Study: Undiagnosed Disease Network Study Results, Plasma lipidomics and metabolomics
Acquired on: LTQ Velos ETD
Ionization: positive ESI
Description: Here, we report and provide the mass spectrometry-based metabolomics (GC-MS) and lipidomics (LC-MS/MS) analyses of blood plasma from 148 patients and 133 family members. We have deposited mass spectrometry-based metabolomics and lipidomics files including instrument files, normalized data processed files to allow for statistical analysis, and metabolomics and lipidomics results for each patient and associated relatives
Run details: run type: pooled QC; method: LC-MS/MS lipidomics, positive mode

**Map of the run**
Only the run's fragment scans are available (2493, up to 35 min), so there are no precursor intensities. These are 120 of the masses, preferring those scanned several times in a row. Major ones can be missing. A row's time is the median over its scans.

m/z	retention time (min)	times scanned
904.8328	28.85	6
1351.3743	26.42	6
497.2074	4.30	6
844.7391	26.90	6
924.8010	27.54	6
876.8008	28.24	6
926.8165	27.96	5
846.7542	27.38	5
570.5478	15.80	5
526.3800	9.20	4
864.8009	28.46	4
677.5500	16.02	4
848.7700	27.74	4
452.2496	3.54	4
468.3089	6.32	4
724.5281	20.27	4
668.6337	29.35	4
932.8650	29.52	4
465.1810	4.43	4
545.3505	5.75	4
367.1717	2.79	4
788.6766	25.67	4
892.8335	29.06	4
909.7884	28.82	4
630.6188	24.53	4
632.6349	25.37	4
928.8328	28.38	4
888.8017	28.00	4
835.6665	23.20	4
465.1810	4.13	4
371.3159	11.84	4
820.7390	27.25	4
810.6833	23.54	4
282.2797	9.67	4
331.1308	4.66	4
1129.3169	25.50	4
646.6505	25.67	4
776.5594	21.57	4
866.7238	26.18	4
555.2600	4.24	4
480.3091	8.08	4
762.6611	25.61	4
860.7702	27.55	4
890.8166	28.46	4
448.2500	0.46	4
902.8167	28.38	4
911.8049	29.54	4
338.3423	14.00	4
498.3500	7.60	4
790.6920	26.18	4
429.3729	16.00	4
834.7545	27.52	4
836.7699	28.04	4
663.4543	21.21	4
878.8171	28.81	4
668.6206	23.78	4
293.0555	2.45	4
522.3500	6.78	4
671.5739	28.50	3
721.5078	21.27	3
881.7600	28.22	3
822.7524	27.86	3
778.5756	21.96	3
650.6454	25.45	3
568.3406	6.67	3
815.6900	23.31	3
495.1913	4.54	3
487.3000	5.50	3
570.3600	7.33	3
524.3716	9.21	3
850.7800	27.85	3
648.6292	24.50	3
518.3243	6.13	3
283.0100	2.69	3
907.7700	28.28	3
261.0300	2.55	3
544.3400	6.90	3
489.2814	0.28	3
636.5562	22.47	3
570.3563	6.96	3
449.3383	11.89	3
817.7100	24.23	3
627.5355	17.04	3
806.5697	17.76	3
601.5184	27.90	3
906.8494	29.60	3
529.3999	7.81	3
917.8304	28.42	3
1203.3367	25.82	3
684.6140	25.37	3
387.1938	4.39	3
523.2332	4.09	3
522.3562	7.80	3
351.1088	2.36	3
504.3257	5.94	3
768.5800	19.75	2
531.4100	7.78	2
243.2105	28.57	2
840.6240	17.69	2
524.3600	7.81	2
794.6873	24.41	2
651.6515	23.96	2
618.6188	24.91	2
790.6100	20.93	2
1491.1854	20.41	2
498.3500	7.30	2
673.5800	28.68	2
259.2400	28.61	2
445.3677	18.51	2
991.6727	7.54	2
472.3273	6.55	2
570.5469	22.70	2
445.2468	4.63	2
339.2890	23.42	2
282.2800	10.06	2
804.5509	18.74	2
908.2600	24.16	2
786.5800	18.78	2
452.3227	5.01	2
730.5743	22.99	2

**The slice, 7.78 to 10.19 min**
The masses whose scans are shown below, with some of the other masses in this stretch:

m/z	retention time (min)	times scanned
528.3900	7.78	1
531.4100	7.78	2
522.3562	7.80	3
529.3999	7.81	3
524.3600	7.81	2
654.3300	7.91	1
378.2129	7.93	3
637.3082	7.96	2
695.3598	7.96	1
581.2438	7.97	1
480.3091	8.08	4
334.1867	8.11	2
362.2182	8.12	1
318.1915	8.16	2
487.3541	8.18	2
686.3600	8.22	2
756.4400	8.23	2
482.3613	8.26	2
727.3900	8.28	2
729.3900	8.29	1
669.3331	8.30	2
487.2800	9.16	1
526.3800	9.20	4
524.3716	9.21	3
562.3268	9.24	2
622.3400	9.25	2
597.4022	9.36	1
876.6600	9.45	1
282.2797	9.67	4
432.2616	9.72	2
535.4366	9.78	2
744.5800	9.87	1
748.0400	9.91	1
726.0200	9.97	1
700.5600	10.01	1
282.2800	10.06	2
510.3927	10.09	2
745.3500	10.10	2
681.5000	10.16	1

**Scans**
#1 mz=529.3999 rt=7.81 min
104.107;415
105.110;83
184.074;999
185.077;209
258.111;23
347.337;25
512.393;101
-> Small ions: 104.107 C5H14NO+. Possible markers: 104.107 (choline). Tentative formulas, best first: C25H58N2O7P+, score 0.11. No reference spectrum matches.

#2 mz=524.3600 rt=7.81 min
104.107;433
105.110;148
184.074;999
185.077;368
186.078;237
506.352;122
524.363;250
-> Tentative composition C26H53NO7P+. What was isolated is the M+2 isotope of that ion.

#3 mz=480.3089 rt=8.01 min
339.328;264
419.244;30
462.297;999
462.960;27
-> Likely formula C23H46NO7P ([M+H]+, ion C23H47NO7P+). This scan alone may not settle the call.
Peaks:
462.297 C23H45NO6P+ (H2O lost)
339.328 C22H43O2+ (CH4NO5P lost)

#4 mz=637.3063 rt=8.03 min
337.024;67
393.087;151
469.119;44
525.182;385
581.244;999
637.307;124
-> Tentative composition C33H51O8P2+. Another ion of the same compound would help confirm this.
Peaks:
637.307 C33H51O8P2+ (precursor)
581.244 C29H43O8P2+ (C4H8 lost)
525.182 C25H35O8P2+ (C8H16 lost)
469.119 C21H27O8P2+ (C12H24 lost)
393.087 C15H23O8P2+
337.024 C11H15O8P2+

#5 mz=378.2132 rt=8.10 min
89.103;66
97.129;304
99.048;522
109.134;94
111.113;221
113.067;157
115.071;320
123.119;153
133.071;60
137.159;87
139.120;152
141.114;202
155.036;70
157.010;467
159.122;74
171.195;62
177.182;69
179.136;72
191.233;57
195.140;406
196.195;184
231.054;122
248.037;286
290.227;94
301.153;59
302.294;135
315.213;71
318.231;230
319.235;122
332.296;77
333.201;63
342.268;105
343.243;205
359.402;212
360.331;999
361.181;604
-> Tentative composition C17H32NO8+. This scan alone may not settle the call.

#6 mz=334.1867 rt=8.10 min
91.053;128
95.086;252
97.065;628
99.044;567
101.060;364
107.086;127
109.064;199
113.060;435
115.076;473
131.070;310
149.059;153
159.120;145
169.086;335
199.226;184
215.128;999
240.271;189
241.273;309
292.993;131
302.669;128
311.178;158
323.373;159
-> Likely formula C15H24O7 ([M+NH4]+, ion C15H28NO7+). This scan alone may not settle the call.
Peaks:
215.128 C11H19O4+ (C4H9NO3 lost)
169.086 C9H13O3+ (C6H15NO4 lost)
131.070 C6H11O3+
115.076 C6H11O2+
113.060 C6H9O2+
109.064 C7H9O+
107.086 C8H11+
101.060 C5H9O2+
99.044 C5H7O2+
97.065 C6H9O+
95.086 C7H11+

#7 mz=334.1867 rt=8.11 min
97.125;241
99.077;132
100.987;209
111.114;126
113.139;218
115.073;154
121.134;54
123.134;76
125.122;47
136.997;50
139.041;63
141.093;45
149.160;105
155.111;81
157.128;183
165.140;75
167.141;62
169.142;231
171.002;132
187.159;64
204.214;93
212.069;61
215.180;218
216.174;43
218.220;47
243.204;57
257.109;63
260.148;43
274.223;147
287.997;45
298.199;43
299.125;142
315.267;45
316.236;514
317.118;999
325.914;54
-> Tentative composition C15H28NO7+. This scan alone may not settle the call.

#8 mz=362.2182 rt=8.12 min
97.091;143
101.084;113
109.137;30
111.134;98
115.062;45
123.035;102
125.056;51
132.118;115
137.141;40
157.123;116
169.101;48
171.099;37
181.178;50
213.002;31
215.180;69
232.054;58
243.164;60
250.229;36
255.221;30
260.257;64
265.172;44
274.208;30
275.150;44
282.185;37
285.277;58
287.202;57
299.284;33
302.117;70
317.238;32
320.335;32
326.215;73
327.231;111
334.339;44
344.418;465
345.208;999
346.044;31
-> Tentative composition C17H32NO7+. This scan alone may not settle the call.

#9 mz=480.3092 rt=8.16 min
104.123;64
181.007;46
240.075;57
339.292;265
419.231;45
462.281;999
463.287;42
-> The ion is C23H47NO7P+. This scan alone may not settle the call.

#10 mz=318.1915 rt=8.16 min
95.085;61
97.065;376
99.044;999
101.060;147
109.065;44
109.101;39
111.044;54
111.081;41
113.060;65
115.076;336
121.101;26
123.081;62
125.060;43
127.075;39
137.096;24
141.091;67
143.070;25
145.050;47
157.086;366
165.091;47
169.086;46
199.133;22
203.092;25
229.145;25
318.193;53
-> Likely formula C15H24O6 ([M+NH4]+, ion C15H28NO6+).
Peaks:
318.193 C15H28NO6+ (precursor)
169.086 C9H13O3+ (C6H15NO3 lost)
165.091 C10H13O2+
157.086 C8H13O3+ (C7H15NO3 lost)
145.050 C6H9O4+ (C9H19NO2 lost)
141.091 C8H13O2+ (C7H15NO4 lost)
125.060 C7H9O2+ (C8H19NO4 lost)
123.081 C8H11O+ (C7H17NO5 lost)
115.076 C6H11O2+
113.060 C6H9O2+
111.081 C7H11O+
111.044 C6H7O2+
109.065 C7H9O+
101.060 C5H9O2+
99.044 C5H7O2+
97.065 C6H9O+
95.085 C7H11+
Ranked candidates for C15H24O6 [M+NH4]+:
CC=COC1C(C2COC(C)(C)O2)OC2OC(C)(C)OC21: 11%
none of these: 89%

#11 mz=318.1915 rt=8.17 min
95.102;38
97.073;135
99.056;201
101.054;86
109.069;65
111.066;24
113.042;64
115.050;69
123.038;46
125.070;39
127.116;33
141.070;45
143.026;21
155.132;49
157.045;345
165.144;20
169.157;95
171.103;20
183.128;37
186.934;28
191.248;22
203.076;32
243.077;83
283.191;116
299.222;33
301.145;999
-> The ion is C15H28NO6+. This scan alone may not settle the call. Much of the strong signal is not assigned to this ion.

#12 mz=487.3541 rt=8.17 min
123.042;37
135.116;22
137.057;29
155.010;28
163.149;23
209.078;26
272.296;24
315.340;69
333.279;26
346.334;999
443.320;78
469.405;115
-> Tentative composition C29H47N2O4+. This scan alone may not settle the call.
Peaks:
346.334 C23H42N2+•

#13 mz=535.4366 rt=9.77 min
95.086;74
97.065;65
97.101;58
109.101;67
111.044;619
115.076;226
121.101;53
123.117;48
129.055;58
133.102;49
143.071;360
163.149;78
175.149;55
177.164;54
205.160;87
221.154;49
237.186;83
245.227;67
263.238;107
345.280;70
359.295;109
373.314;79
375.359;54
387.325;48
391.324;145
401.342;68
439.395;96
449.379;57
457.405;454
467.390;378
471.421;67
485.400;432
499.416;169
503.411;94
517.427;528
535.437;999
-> Tentative composition C33H59O5+.
Peaks:
535.437 C33H59O5+ (precursor)
517.427 C33H57O4+ (H2O lost)
503.411 C32H55O4+ (CH4O lost)
499.416 C33H55O3+ (2 H2O lost)
485.400 C32H53O3+
471.421 C32H55O2+ (CH2O2 + H2O lost)
467.390 C32H51O2+
457.405 C31H53O2+ (C2H6O3 lost)
449.379 C32H49O+
439.395 C31H51O+
401.342 C27H45O2+ (C6H14O3 lost)
387.325 C26H43O2+ (C7H16O3 lost)
359.295 C24H39O2+ (C9H20O3 lost)
345.280 C23H37O2+ (C10H22O3 lost)
263.238 C18H31O+
245.227 C18H29+
237.186 C15H25O2+
221.154 C14H21O2+
205.160 C14H21O+
177.164 C13H21+
175.149 C13H19+
163.149 C12H19+
143.071 C7H11O3+
133.102 C10H13+
129.055 C6H9O3+
123.117 C9H15+
121.101 C9H13+
115.076 C6H11O2+
111.044 C6H7O2+
109.101 C8H13+
97.101 C7H13+
97.065 C6H9O+
95.086 C7H11+

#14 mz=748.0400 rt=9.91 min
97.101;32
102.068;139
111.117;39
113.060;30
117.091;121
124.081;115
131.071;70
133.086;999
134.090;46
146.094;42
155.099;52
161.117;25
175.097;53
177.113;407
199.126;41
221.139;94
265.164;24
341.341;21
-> Small ions: 133.086 C6H13O3+, 131.071 C6H11O3+, 117.091 C6H13O2+. Possible markers: 133.086 (polyethylene glycol unit). Formula: undetermined. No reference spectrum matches.

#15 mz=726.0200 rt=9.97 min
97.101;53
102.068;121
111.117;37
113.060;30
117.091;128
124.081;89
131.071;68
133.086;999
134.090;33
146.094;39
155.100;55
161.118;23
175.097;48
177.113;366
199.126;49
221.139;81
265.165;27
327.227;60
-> Small ions: 133.086 C6H13O3+, 131.071 C6H11O3+, 117.091 C6H13O2+, 97.101 C7H13+. Possible markers: 133.086 (polyethylene glycol unit). Formula: undetermined. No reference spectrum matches.

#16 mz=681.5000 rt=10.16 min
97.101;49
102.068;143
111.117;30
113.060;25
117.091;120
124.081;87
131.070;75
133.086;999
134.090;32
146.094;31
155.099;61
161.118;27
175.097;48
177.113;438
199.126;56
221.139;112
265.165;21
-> Small ions: 133.086 C6H13O3+, 131.070 C6H11O3+, 117.091 C6H13O2+. Possible markers: 133.086 (polyethylene glycol unit). Formula: undetermined. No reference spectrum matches.

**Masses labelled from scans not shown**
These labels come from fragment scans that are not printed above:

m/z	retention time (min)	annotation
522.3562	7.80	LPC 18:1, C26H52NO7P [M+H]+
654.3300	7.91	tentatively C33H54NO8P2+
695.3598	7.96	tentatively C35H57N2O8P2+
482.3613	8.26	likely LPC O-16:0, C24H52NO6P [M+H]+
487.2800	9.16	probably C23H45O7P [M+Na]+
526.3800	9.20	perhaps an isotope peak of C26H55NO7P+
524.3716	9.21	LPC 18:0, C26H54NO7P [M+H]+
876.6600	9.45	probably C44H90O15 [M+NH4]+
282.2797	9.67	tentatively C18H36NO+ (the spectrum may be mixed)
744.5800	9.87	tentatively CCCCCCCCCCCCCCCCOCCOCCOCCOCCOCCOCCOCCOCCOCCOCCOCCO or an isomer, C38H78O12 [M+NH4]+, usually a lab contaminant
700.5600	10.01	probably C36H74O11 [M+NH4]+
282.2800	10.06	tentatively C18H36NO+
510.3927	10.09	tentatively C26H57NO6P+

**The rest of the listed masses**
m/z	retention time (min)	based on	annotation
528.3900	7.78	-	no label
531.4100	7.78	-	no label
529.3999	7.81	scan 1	no label
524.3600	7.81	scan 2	perhaps an isotope peak of C26H53NO7P+
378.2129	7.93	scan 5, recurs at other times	tentatively C17H32NO8+ (perhaps background, or a peak's tail)
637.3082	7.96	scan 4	tentatively C33H51O8P2+
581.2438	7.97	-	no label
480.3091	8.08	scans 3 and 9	probably C23H46NO7P [M+H]+
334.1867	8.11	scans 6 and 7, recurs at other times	probably C15H24O7 [M+NH4]+ (perhaps background, or a peak's tail)
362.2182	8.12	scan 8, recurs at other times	tentatively C17H32NO7+ (perhaps background, or a peak's tail)
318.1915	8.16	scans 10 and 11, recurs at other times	probably C15H24O6 [M+NH4]+ (perhaps background, or a peak's tail)
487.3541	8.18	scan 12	tentatively C29H47N2O4+
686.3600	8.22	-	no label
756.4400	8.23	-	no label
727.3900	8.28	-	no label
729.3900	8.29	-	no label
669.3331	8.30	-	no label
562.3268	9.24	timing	probably [M+K]+ of the molecule that gives 524.3716 (LPC 18:0)
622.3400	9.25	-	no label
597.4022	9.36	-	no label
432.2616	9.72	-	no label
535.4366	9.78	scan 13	tentatively C33H59O5+
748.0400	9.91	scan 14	no label
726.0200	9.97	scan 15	no label
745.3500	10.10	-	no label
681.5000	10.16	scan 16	no label

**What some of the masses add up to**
- At 9.21 min, 2 masses probably come from one molecule, LPC 18:0 (C26H54NO7P): 524.3716 [M+H]+ and 562.3268 [M+K]+.